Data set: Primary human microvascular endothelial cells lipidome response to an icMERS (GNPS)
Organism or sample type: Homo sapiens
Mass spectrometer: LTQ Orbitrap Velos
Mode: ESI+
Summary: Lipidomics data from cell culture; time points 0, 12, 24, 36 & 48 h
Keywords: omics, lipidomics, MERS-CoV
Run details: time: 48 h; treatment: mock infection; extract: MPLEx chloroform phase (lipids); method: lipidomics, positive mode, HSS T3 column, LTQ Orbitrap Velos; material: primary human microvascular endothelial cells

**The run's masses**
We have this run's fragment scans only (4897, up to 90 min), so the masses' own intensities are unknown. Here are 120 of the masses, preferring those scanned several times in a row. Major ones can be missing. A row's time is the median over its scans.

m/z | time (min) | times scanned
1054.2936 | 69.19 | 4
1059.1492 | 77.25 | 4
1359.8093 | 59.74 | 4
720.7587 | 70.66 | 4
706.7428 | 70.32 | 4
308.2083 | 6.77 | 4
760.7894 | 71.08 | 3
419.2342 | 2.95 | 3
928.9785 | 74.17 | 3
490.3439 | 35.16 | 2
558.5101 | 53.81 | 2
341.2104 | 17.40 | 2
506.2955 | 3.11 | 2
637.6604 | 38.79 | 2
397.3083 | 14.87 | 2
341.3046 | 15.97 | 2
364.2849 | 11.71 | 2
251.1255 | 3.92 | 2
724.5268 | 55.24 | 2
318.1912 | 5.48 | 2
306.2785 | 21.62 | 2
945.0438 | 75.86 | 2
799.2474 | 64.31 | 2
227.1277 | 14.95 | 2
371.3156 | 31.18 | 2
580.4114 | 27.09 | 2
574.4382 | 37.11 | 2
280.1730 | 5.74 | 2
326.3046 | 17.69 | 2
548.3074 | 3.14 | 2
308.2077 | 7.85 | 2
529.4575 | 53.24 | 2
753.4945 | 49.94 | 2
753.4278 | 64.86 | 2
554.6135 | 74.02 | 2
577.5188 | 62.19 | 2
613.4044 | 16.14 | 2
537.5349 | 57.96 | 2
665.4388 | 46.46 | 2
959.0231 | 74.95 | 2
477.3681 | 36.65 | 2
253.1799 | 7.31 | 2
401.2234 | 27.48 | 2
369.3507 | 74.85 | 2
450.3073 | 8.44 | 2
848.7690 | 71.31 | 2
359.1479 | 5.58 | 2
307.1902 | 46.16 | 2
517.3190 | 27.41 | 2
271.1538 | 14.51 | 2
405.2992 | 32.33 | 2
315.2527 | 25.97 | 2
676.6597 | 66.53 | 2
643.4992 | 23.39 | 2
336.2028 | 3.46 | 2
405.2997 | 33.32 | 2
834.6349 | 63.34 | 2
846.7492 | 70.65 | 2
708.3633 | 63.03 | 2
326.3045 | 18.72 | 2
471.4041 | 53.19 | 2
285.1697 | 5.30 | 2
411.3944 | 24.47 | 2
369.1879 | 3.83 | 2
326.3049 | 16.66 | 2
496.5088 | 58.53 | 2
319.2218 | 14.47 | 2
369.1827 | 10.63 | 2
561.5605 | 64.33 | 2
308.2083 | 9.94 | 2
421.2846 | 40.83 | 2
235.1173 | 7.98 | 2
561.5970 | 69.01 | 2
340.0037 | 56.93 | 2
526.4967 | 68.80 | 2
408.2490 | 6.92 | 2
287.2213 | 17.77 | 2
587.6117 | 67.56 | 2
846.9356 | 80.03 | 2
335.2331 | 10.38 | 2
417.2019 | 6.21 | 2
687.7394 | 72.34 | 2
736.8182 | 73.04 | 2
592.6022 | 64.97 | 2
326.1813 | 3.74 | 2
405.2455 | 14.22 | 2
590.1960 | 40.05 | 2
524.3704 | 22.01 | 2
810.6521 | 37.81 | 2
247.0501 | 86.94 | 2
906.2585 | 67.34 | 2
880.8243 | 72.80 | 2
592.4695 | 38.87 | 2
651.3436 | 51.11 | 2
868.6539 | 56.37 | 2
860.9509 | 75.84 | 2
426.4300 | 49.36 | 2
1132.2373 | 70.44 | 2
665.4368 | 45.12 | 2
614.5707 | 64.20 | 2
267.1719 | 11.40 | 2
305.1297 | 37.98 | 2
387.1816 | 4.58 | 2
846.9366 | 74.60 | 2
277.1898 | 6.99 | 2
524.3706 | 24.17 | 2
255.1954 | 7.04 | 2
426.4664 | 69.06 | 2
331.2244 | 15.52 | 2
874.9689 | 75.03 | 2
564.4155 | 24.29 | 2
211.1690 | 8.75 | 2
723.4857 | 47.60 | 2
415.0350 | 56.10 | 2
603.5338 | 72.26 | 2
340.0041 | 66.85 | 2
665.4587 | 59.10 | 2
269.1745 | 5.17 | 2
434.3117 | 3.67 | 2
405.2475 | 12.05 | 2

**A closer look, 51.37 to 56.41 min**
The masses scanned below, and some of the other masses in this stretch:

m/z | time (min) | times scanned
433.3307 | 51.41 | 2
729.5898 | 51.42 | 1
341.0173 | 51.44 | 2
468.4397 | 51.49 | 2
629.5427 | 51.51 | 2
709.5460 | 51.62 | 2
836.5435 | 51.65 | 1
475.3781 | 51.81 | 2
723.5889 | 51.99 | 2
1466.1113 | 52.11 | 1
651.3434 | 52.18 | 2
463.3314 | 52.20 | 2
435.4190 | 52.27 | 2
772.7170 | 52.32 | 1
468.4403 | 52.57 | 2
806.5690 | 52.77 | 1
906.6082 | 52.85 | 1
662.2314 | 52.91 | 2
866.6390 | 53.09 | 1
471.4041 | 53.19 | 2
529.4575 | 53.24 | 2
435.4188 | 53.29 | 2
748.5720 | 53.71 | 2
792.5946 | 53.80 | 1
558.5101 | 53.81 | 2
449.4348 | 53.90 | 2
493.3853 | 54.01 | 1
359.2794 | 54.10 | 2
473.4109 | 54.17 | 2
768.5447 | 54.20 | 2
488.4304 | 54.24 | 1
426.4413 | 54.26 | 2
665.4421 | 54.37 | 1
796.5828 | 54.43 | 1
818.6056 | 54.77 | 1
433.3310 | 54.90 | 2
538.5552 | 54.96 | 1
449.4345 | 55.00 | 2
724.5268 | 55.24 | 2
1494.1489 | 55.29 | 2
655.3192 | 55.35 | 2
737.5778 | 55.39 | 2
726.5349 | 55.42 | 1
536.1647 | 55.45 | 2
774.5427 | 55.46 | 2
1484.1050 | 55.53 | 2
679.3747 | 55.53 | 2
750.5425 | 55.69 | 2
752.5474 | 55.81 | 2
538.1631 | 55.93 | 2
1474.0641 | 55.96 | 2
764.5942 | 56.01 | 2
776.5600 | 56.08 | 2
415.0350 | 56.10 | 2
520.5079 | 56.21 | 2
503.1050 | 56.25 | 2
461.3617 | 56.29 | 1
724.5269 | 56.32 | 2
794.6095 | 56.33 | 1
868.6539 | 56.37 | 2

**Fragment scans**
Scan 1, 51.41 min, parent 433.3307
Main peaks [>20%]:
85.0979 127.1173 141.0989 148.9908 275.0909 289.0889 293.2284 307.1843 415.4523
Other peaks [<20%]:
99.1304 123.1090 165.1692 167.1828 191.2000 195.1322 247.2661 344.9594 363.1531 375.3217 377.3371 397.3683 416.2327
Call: Ion formula C27H45O4+; adduct and structure open. This scan alone may not settle the call. Much of the strong signal is not assigned to this ion.

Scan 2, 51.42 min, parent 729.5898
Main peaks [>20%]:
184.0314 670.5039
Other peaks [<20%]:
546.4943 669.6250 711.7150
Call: Tentative composition C41H82N2O6P+. This scan alone may not settle the call. (p = 0.81)

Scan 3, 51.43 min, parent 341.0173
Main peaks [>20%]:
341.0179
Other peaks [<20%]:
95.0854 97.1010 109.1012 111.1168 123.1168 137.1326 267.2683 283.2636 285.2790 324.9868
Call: By mass alone: 137.1326 C10H17+, 123.1168 C9H15+, 111.1168 C8H15+, 109.1012 C8H13+, 97.1010 C7H13+, 95.0854 C7H11+.

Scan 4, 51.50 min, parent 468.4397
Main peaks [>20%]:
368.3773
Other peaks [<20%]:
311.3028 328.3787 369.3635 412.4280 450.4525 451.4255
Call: Ion formula C29H58NO3+; adduct and structure open. This scan alone may not settle the call. Much of the strong signal is not assigned to this ion.

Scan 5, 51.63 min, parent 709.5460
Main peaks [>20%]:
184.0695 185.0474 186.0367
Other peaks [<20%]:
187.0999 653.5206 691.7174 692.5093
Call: Ranked ion formulas (unconfirmed): C37H78N2O8P+ 0.13.

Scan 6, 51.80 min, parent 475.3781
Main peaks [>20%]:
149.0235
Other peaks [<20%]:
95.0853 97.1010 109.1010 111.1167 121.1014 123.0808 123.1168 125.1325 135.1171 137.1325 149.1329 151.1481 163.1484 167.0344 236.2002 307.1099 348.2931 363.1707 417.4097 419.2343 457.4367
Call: Ion C30H51O4+, likely [M+H]+ of C30H50O4; structure open. (p = 0.89). Class: Benzene and substituted derivatives.
Assigned peaks:
  m/z 149.0235 C8H5O3+
  m/z 137.1325 C10H17+
  m/z 123.1168 C9H15+
  m/z 121.1014 C9H13+
  m/z 111.1167 C8H15+
  m/z 109.1010 C8H13+
  m/z 97.1010 C7H13+
  m/z 95.0853 C7H11+
Possible structures for C30H50O4 [M+H]+ (probability):
  Diundecyl phthalate, CCCCCCCCCCCOC(=O)c1ccccc1C(=O)OCCCCCCCCCCC (0.08)
  2-docosoxycarbonylbenzoic acid, CCCCCCCCCCCCCCCCCCCCCCOC(=O)c1ccccc1C(=O)O (0.06)
  other (0.86)

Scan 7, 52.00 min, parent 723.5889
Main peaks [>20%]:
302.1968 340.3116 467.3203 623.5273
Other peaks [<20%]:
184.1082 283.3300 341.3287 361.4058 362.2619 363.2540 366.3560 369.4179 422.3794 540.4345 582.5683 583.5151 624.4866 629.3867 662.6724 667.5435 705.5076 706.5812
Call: Ion C42H79N2O7+, likely [M+H]+ of C42H78N2O7; structure open. This scan alone may not settle the call. (p = 0.71).
Assigned peaks:
  m/z 363.2540 C22H35O4+
  m/z 362.2619 C26H34O+•
  m/z 340.3116 C25H40+•
  m/z 302.1968 C15H28NO5+
Possible structures for C42H78N2O7 [M+H]+ (probability):
  CCCCCCCCCCCCCCCC(=O)OCCN1C(C)(C)CC(OC(=O)CCC(=O)OC2CC(C)(C)N(CCO)C(C)(C)C2)CC1(C)C (in silico) (0.12)
  other (0.88)

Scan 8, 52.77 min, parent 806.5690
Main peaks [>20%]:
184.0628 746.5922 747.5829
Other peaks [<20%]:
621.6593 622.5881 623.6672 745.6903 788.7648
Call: Tentative composition C46H81NO8P+.

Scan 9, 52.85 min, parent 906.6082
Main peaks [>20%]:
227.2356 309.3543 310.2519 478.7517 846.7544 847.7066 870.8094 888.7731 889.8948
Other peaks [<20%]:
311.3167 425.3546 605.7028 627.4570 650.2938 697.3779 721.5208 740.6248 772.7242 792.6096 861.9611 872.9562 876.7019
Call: Tentative composition C47H89NO13P+. This scan alone may not settle the call. Much of the strong signal is not assigned to this ion.

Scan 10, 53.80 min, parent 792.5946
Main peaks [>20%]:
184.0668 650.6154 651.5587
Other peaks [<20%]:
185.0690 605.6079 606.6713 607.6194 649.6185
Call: Tentative composition C46H83NO7P+. This scan alone may not settle the call. (p = 0.57).
Assigned peaks:
  m/z 607.6194 C44H79+

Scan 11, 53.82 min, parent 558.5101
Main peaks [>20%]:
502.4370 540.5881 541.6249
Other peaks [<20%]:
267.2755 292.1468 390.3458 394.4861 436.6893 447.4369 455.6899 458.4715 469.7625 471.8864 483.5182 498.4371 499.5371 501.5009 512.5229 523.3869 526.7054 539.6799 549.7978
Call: Tentative composition C33H68NO5+. This scan alone may not settle the call.

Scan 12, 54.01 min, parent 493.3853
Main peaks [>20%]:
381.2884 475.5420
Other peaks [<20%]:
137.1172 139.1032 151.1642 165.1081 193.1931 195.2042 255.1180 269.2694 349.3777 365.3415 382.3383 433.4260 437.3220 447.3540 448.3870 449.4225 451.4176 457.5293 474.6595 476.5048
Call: Tentative composition C28H54NaO5+. This scan alone may not settle the call.

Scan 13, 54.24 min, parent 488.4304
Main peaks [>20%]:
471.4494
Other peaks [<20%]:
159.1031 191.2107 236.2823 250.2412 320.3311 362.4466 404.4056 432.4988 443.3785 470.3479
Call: Tentative composition C28H58NO5+. This ion alone may not settle the call. Much of the strong signal is not assigned to this ion.

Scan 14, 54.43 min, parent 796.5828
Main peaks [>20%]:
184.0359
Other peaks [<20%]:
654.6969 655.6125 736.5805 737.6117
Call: Ion C45H83NO8P+, likely [M+H]+ of C45H82NO8P; structure open. (p = 0.75).
Assigned peaks:
  m/z 184.0359 C4H11NO5P+

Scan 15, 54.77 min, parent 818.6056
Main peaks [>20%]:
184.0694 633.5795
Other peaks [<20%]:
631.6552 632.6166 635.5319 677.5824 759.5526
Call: Tentative composition C48H85NO7P+.

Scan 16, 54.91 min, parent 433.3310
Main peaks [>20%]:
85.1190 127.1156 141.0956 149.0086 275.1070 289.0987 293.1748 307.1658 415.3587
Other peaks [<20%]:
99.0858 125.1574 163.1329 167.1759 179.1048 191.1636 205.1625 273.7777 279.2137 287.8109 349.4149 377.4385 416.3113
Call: Ion formula C27H45O4+; adduct and structure open. This scan alone may not settle the call. Much of the strong signal is not assigned to this ion.

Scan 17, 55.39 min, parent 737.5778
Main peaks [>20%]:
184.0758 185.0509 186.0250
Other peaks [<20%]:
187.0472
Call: Tentative composition C39H82N2O8P+. (p = 0.81). Class: Glycerophospholipids.
Assigned peaks:
  m/z 187.0472 C3H12N2O5P+
  m/z 184.0758 C12H10NO+

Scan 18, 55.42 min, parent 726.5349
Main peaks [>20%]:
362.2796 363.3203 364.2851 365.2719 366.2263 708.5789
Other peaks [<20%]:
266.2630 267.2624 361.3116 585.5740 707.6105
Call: Tentative composition C41H75NO7P+. The selected precursor is its M+2 isotope peak. (p = 0.77)

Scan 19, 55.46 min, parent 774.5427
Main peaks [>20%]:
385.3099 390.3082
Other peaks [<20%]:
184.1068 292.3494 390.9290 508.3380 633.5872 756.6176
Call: Ion formula C45H77NO7P+; adduct and structure open. This scan alone may not settle the call.

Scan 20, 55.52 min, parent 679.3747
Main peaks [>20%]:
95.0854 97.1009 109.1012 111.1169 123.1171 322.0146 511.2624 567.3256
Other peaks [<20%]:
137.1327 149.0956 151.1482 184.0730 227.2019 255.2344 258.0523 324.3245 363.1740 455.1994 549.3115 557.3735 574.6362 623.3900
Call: By mass alone: 151.1482 C11H19+, 137.1327 C10H17+, 123.1171 C9H15+, 111.1169 C8H15+, 109.1012 C8H13+, 97.1009 C7H13+, 95.0854 C7H11+.

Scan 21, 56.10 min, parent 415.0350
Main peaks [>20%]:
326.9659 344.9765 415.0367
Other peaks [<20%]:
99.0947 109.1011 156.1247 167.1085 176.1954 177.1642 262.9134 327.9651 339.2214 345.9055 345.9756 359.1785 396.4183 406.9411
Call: Likely inorganic or metal-containing ion. (p = 0.80)

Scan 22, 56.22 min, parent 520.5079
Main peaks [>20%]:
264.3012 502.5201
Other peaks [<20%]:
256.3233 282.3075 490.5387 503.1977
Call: Ion formula C34H66NO2+; adduct and structure open. This scan alone may not settle the call. Much of the strong signal is not assigned to this ion.

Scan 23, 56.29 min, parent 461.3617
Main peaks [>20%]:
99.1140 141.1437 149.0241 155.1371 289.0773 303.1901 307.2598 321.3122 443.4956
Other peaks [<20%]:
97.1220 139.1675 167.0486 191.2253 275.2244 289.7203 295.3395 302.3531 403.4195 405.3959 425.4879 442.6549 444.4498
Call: Ion formula C29H49O4+; adduct and structure open. This scan alone may not settle the call. Much of the strong signal is not assigned to this ion.

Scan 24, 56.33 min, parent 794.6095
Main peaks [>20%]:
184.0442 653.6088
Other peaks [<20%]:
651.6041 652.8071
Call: Tentative composition C46H85NO7P+. This scan alone may not settle the call.

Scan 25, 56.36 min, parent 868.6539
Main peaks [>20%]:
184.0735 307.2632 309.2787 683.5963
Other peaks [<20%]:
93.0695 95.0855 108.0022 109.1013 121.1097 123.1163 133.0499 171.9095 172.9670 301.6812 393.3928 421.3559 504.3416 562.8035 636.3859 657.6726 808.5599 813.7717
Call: By mass alone: 123.1163 C9H15+, 109.1013 C8H13+, 95.0855 C7H11+, 93.0695 C7H9+.

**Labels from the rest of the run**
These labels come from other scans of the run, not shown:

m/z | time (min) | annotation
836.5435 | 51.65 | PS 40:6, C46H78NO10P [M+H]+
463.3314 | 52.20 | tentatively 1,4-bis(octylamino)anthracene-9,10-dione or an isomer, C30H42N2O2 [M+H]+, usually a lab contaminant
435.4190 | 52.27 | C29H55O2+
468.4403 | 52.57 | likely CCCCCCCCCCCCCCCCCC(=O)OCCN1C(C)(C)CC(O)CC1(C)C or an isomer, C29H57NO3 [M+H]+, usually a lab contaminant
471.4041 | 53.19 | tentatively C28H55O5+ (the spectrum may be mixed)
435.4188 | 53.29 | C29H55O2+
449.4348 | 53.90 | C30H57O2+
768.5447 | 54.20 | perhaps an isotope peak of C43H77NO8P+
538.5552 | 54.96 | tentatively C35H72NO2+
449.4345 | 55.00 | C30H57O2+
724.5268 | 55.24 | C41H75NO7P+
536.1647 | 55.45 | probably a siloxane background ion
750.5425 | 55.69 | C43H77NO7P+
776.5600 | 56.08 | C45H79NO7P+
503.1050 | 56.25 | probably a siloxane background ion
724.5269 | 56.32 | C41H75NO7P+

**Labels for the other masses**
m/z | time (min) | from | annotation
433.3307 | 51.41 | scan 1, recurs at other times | probably C27H45O4+ (the spectrum may be mixed) (perhaps background, or a peak's tail)
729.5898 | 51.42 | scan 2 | tentatively C41H82N2O6P+
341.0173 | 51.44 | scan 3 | unknown
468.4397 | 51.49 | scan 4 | probably C29H58NO3+ (the spectrum may be mixed)
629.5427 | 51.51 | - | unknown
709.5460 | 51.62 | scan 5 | unknown
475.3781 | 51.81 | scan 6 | probably C30H50O4 [M+H]+
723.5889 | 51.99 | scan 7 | probably C42H78N2O7 [M+H]+
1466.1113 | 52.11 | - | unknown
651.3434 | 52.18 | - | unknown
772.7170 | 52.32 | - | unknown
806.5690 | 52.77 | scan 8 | tentatively C46H81NO8P+
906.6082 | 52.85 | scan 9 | tentatively C47H89NO13P+ (the spectrum may be mixed)
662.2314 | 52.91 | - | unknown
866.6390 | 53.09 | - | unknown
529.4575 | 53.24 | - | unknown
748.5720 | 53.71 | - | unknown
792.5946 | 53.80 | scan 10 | tentatively C46H83NO7P+
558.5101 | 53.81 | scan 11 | tentatively C33H68NO5+
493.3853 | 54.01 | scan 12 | tentatively C28H54NaO5+
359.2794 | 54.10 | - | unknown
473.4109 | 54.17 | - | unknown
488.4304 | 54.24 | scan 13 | tentatively C28H58NO5+ (the spectrum may be mixed)
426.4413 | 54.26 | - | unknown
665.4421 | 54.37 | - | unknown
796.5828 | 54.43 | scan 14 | probably C45H82NO8P [M+H]+
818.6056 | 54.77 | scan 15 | tentatively C48H85NO7P+
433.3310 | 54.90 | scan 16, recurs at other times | probably C27H45O4+ (the spectrum may be mixed) (perhaps background, or a peak's tail)
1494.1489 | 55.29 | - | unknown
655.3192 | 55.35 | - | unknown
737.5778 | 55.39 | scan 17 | tentatively C39H82N2O8P+
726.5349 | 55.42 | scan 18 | perhaps an isotope peak of C41H75NO7P+
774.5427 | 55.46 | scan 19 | probably C45H77NO7P+
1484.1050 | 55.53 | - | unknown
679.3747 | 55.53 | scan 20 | unknown
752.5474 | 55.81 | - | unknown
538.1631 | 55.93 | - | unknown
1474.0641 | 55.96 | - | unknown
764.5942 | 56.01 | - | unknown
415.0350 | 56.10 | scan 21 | probably an inorganic or metal-containing ion
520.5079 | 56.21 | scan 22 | probably C34H66NO2+ (the spectrum may be mixed)
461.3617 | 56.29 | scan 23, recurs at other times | probably C29H49O4+ (the spectrum may be mixed) (perhaps background, or a peak's tail)
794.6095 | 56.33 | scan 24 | tentatively C46H85NO7P+
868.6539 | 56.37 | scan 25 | unknown